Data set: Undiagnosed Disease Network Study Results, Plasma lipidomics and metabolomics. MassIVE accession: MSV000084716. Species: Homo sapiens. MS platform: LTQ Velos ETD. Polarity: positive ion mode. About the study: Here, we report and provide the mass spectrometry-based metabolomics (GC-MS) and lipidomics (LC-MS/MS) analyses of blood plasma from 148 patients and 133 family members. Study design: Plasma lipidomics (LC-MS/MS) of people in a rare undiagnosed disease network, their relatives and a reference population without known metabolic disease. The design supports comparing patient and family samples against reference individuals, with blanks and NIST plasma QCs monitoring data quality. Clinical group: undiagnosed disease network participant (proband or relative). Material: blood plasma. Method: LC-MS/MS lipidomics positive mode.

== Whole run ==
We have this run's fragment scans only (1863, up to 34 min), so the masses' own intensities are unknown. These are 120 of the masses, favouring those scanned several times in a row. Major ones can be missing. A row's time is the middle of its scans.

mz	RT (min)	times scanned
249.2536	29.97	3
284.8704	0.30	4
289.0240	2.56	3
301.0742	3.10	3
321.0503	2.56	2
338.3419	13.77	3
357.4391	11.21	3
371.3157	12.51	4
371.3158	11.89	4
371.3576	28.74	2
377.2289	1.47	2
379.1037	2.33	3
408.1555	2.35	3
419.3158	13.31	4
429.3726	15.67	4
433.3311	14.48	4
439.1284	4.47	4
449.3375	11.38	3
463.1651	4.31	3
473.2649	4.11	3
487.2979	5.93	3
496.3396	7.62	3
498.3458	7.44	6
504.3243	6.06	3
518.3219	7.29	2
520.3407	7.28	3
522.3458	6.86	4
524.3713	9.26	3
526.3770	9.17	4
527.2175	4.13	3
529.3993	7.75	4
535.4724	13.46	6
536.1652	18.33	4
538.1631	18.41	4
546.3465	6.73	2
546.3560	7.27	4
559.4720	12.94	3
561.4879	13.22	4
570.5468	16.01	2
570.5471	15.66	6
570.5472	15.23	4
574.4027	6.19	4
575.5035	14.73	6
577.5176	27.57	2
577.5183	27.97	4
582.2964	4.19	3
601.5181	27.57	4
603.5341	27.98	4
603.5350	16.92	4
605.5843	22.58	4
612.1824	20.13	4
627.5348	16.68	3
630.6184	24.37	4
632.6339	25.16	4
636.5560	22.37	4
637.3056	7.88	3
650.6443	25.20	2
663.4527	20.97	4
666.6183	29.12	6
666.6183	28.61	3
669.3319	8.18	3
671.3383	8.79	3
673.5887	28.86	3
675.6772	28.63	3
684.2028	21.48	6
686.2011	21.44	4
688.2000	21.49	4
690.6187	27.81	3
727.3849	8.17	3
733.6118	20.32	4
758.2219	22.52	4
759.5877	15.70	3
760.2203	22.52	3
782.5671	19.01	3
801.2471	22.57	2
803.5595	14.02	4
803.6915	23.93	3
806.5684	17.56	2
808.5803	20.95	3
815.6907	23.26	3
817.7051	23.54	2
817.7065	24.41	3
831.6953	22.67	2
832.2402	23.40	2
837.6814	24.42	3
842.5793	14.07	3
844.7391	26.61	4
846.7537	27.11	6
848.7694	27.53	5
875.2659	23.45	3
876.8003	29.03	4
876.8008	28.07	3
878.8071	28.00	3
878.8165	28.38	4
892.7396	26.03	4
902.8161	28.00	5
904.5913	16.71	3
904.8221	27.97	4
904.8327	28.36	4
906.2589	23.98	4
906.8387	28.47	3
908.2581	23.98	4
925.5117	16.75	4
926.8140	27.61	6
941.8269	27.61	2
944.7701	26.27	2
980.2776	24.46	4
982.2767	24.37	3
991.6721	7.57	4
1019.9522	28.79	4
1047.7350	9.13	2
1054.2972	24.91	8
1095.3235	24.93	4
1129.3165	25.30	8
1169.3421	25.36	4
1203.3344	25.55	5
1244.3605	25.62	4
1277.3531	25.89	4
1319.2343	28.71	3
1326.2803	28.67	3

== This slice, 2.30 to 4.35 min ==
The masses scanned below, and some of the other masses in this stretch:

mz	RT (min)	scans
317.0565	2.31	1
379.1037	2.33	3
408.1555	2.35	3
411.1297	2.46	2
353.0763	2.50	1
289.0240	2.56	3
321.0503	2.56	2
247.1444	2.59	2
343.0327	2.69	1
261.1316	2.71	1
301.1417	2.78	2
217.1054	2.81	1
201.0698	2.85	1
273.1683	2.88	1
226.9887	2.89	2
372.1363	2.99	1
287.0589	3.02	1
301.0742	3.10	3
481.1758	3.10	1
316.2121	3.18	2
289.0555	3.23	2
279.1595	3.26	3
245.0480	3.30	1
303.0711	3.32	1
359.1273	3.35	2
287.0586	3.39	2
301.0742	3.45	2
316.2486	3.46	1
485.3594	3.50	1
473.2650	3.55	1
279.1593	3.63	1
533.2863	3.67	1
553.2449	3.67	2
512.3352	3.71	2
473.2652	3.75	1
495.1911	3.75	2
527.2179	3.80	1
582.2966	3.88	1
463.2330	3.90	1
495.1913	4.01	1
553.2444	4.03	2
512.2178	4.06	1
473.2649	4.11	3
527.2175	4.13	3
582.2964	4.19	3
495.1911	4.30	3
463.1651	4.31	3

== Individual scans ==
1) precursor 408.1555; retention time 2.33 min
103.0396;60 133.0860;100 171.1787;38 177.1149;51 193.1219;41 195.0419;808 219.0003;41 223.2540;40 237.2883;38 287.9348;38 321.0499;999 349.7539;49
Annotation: Small ions: 133.0860 C6H13O3+, 103.0396 C4H7O3+.

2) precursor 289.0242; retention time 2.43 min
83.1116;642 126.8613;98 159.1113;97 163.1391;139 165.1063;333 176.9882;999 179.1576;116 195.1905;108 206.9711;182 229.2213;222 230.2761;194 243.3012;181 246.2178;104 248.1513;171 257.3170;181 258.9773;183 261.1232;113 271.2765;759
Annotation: Tentative composition C7H15O8P2+. This scan alone may not settle the call. Some main peaks are unassigned, so the spectrum may be mixed.

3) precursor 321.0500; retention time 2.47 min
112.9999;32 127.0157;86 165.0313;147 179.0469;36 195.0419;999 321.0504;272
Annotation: Candidate ion formulas, none certain: C8H19O9P2+ 0.78; C14H15ClNaO5+ 0.14. If right, neutral C8H18O9P2, [M+H]+. Assuming C8H19O9P2+: assigned ions: 195.0419 C6H12O5P+, 165.0313 C5H10O4P+, 127.0157 C2H8O4P+.

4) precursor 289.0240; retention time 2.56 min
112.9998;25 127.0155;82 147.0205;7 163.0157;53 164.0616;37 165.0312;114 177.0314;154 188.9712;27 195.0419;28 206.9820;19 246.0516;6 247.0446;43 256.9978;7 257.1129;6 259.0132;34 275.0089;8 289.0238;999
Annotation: Likely COP1(=O)OCC2(CO1)COP(=O)(OC)OC2 (C7H14O8P2, [M+H]+). Confidence 0.77.
Chance of each structure for C7H14O8P2 [M+H]+:
COP1(=O)OCC2(CO1)COP(=O)(OC)OC2 (0.77)
not listed (0.23)
Annotated peaks:
112.9998 CH6O4P+
127.0155 C2H8O4P+
147.0205 C5H8O3P+
163.0157 C5H8O4P+
165.0312 C5H10O4P+
177.0314 C6H10O4P+
188.9712 C2H7O6P2+
195.0419 C6H12O5P+ loss of CH3O3P
206.9820 C2H9O7P2+ loss of C5H6O
256.9978 C6H11O7P2+ loss of CH4O
259.0132 C6H13O7P2+ loss of CH2O
275.0089 C6H13O8P2+ loss of CH2
289.0238 C7H15O8P2+ (precursor)

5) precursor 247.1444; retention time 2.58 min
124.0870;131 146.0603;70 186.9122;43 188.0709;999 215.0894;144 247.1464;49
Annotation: Tentative composition C14H19N2O2+. Confidence 0.70.
Annotated peaks:
146.0603 C9H8NO+
188.0709 C11H10NO2+ loss of C3H9N
247.1464 C14H19N2O2+ (precursor)

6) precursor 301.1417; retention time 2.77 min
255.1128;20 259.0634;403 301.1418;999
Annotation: Tentative composition C16H22NaO4+. This scan alone may not settle the call.

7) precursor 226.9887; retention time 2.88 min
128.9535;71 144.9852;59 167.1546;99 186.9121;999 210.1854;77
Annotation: Likely inorganic or metal-containing ion. Confidence 0.80.

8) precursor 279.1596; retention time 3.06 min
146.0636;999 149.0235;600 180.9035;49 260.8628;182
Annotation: The ion is C16H23O4+. This scan alone may not settle the call.

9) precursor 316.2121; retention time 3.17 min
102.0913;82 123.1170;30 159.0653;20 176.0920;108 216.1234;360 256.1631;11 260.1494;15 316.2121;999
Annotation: [M+H]+ of C16H29NO5; best candidate, uncertain: COC(=O)CCC(=O)OCCN1C(C)(C)CC(O)CC1(C)C. Confidence 0.64.
Chance of each structure for C16H29NO5 [M+H]+:
COC(=O)CCC(=O)OCCN1C(C)(C)CC(O)CC1(C)C (0.64)
C=C(CC(=O)OC)OOCCN1C(C)(C)CC(O)CC1(C)C (0.06)
COC(=O)CCC(=O)OCCN1C(C)(C)CCC(O)C1(C)C (0.03)
not listed (0.27)
Annotated peaks:
102.0913 C5H12NO+
123.1170 C9H15+
159.0653 C7H11O4+
176.0920 C7H14NO4+
216.1234 C10H18NO4+
260.1494 C12H22NO5+ loss of C4H8
316.2121 C16H30NO5+ (precursor)

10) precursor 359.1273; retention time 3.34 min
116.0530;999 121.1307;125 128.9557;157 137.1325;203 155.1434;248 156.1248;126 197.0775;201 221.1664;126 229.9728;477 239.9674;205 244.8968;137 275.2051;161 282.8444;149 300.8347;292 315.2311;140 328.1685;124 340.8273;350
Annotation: Small ions: 155.1434 C10H19O+, 137.1325 C10H17+.

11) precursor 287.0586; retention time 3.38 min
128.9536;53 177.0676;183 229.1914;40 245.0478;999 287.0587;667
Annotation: Tentative composition C15H12ClN2O2+. Confidence 0.77.
Annotated peaks:
245.0478 C13H10ClN2O+ loss of C2H2O
287.0587 C15H12ClN2O2+ (precursor)

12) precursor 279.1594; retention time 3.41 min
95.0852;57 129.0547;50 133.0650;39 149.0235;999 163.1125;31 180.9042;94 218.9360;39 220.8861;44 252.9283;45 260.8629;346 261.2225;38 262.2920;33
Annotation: C16H23O4+; most likely C16H22O4 as [M+H]+. No structure assigned. Confidence 0.85. Likely class: Benzene and substituted derivatives.
Annotated peaks:
95.0852 C7H11+
129.0547 C6H9O3+
149.0235 C8H5O3+

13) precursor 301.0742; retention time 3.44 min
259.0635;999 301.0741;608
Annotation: Likely Clobazam, CN1C(=O)CC(=O)N(c2ccccc2)c2cc(Cl)ccc21 (C16H13ClN2O2, [M+H]+). Confidence 0.83.
Chance of each structure for C16H13ClN2O2 [M+H]+:
Clobazam, CN1C(=O)CC(=O)N(c2ccccc2)c2cc(Cl)ccc21 (0.83)
not listed (0.17)
Annotated peaks:
259.0635 C14H12ClN2O+ loss of C2H2O
301.0741 C16H14ClN2O2+ (precursor)

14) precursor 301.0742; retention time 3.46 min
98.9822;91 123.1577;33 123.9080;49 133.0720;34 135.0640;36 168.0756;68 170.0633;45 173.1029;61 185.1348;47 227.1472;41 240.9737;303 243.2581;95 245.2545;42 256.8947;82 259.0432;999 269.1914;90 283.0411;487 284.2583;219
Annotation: Tentative composition C16H14ClN2O2+. This scan alone may not settle the call. Some main peaks are unassigned, so the spectrum may be mixed.

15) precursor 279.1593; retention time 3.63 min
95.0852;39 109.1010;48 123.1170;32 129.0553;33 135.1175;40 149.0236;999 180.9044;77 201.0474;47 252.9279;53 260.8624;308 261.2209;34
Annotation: C16H23O4+; most likely C16H22O4 as [M+H]+. No structure assigned. Confidence 0.85. Likely class: Benzene and substituted derivatives.
Annotated peaks:
109.1010 C8H13+
149.0236 C8H5O3+

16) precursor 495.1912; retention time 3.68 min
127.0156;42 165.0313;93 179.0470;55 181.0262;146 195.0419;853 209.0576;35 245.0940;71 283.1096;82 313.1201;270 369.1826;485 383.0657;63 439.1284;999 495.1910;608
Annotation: Neutral losses: C4H8 to 439.1284. Candidate ion formulas, none certain: C21H37O9P2+ 0.71. If right, neutral C21H36O9P2, [M+H]+. Assuming C21H37O9P2+: fragment formulas: 439.1284 C17H29O9P2+, 383.0657 C13H21O9P2+, 369.1826 C19H30O5P+, 313.1201 C15H22O5P+, 283.1096 C14H20O4P+, 245.0940 C11H18O4P+, 195.0419 C6H12O5P+, 181.0262 C5H10O5P+, 179.0470 C6H12O4P+, 165.0313 C5H10O4P+, 127.0156 C2H8O4P+.

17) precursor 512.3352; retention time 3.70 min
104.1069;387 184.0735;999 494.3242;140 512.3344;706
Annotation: A weak lead: LPC 16:0;O, C24H50NO8P, [M+H]+. Confidence 0.99.
Annotated peaks:
104.1069 C5H14NO+
184.0735 C5H15NO4P+
494.3242 C24H49NO7P+ loss of H2O
512.3344 C24H51NO8P+ (precursor)

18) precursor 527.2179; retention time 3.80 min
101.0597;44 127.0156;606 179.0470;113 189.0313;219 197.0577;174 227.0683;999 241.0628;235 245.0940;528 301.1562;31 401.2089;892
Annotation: C22H41O10P2+; most likely C22H40O10P2 as [M+H]+. No structure assigned. Confidence 0.81.
Chance of each structure for C22H40O10P2 [M+H]+:
COP(=O)(OC)OCC(CO)(CO)COP(=O)(OC)Oc1ccc(C(C)(C)C)cc1C(C)(C)C (in silico) (0.14)
not listed (0.86)
Annotated peaks:
101.0597 C5H9O2+
127.0156 C2H8O4P+
179.0470 C6H12O4P+
189.0313 C7H10O4P+
197.0577 C6H14O5P+
227.0683 C7H16O6P+
241.0628 C11H14O4P+
245.0940 C11H18O4P+
401.2089 C20H34O6P+

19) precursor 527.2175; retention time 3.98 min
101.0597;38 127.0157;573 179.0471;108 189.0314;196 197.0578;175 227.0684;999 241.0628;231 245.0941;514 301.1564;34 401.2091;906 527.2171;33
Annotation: C22H41O10P2+; most likely C22H40O10P2 as [M+H]+. No structure assigned. Confidence 0.81.
Chance of each structure for C22H40O10P2 [M+H]+:
COP(=O)(OC)OCC(CO)(CO)COP(=O)(OC)Oc1ccc(C(C)(C)C)cc1C(C)(C)C (in silico) (0.14)
not listed (0.86)
Annotated peaks:
127.0157 C2H8O4P+
179.0471 C6H12O4P+
189.0314 C7H10O4P+
197.0578 C6H14O5P+
227.0684 C7H16O6P+
241.0628 C11H14O4P+
245.0941 C11H18O4P+
401.2091 C20H34O6P+
527.2171 C22H41O10P2+ (precursor)

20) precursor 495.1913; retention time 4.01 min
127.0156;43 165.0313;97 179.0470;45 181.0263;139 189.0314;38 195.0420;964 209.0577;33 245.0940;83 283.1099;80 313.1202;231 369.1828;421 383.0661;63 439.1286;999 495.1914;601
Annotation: Neutral losses: C4H8 to 439.1286. Candidate ion formulas, none certain: C21H37O9P2+ 0.78. If right, neutral C21H36O9P2, [M+H]+. Assuming C21H37O9P2+: fragment formulas: 439.1286 C17H29O9P2+, 383.0661 C13H21O9P2+, 369.1828 C19H30O5P+, 313.1202 C15H22O5P+, 283.1099 C14H20O4P+, 245.0940 C11H18O4P+, 195.0420 C6H12O5P+, 181.0263 C5H10O5P+, 179.0470 C6H12O4P+, 165.0313 C5H10O4P+, 127.0156 C2H8O4P+.

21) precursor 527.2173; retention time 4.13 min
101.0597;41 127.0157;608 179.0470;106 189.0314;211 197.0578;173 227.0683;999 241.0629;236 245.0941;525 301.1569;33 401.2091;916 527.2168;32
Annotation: C22H41O10P2+; most likely C22H40O10P2 as [M+H]+. No structure assigned. Confidence 0.81.
Chance of each structure for C22H40O10P2 [M+H]+:
COP(=O)(OC)OCC(CO)(CO)COP(=O)(OC)Oc1ccc(C(C)(C)C)cc1C(C)(C)C (in silico) (0.14)
not listed (0.86)
Annotated peaks:
101.0597 C5H9O2+
127.0157 C2H8O4P+
179.0470 C6H12O4P+
189.0314 C7H10O4P+
197.0578 C6H14O5P+
227.0683 C7H16O6P+
241.0629 C11H14O4P+
245.0941 C11H18O4P+
401.2091 C20H34O6P+
527.2168 C22H41O10P2+ (precursor)

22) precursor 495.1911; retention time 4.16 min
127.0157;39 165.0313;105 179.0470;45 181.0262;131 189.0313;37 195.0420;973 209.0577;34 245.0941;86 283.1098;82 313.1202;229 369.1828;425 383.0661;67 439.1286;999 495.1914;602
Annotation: Neutral losses: C4H8 to 439.1286. Candidate ion formulas, none certain: C21H37O9P2+ 0.82. If right, neutral C21H36O9P2, [M+H]+. Assuming C21H37O9P2+: peaks explained: 439.1286 C17H29O9P2+, 383.0661 C13H21O9P2+, 369.1828 C19H30O5P+, 313.1202 C15H22O5P+, 283.1098 C14H20O4P+, 245.0941 C11H18O4P+, 195.0420 C6H12O5P+, 181.0262 C5H10O5P+, 179.0470 C6H12O4P+, 165.0313 C5H10O4P+.

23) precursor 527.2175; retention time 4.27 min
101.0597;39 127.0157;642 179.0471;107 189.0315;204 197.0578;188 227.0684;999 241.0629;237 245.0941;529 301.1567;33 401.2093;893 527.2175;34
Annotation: C22H41O10P2+; most likely C22H40O10P2 as [M+H]+. No structure assigned. Confidence 0.81.
Chance of each structure for C22H40O10P2 [M+H]+:
COP(=O)(OC)OCC(CO)(CO)COP(=O)(OC)Oc1ccc(C(C)(C)C)cc1C(C)(C)C (in silico) (0.14)
not listed (0.86)
Annotated peaks:
127.0157 C2H8O4P+
179.0471 C6H12O4P+
189.0315 C7H10O4P+
197.0578 C6H14O5P+
227.0684 C7H16O6P+
241.0629 C11H14O4P+
245.0941 C11H18O4P+
401.2093 C20H34O6P+
527.2175 C22H41O10P2+ (precursor)

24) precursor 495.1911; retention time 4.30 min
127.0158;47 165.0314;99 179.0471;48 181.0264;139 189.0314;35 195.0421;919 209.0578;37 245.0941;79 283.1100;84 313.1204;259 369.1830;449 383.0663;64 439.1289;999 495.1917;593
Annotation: Neutral losses: C4H8 to 439.1289. Candidate ion formulas, none certain: C21H37O9P2+ 0.81. If right, neutral C21H36O9P2, [M+H]+. Assuming C21H37O9P2+: assigned ions: 439.1289 C17H29O9P2+, 383.0663 C13H21O9P2+, 369.1830 C19H30O5P+, 313.1204 C15H22O5P+, 283.1100 C14H20O4P+, 245.0941 C11H18O4P+, 195.0421 C6H12O5P+, 181.0264 C5H10O5P+, 179.0471 C6H12O4P+, 165.0314 C5H10O4P+, 127.0158 C2H8O4P+.

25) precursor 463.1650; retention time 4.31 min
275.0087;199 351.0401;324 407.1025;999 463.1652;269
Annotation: Neutral losses: C4H8 to 407.1025. Candidate ion formulas, none certain: C21H27N4O6S+ 0.18.

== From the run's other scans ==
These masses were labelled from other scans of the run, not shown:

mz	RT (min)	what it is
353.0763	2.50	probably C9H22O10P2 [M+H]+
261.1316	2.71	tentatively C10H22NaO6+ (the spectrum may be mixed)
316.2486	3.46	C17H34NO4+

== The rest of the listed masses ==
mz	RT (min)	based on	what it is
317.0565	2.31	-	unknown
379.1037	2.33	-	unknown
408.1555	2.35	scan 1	unknown
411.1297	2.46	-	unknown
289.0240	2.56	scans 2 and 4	likely COP1(=O)OCC2(CO1)COP(=O)(OC)OC2, C7H14O8P2 [M+H]+, usually a lab contaminant
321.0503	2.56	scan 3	unknown
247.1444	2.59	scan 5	tentatively C14H19N2O2+
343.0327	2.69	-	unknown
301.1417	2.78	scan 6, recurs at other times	tentatively C16H22NaO4+ (perhaps background, or a peak's tail)
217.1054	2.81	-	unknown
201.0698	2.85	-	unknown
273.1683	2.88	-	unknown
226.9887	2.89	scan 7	probably an inorganic or metal-containing ion
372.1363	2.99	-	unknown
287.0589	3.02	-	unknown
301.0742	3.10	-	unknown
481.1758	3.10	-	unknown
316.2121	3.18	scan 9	tentatively COC(=O)CCC(=O)OCCN1C(C)(C)CC(O)CC1(C)C, C16H29NO5 [M+H]+, usually a lab contaminant
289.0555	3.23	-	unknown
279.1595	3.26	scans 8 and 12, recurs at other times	probably C16H22O4 [M+H]+ (perhaps background, or a peak's tail)
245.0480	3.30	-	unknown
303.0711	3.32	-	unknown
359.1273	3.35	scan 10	unknown
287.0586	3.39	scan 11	tentatively C15H12ClN2O2+
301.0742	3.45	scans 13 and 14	likely Clobazam, C16H13ClN2O2 [M+H]+
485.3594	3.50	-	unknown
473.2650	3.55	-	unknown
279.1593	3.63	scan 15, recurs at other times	probably C16H22O4 [M+H]+ (perhaps background, or a peak's tail)
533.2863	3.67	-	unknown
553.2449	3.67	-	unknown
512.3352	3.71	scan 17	tentatively LPC 16:0;O, C24H50NO8P [M+H]+
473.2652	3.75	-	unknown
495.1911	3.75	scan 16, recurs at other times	unknown (perhaps background, or a peak's tail)
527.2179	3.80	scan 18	probably C22H40O10P2 [M+H]+
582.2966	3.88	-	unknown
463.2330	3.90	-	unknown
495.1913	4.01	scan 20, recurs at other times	unknown (perhaps background, or a peak's tail)
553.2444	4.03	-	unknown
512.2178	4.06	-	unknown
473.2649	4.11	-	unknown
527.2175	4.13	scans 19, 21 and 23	probably C22H40O10P2 [M+H]+
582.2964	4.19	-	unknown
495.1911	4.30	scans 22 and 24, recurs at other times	unknown (perhaps background, or a peak's tail)
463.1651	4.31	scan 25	unknown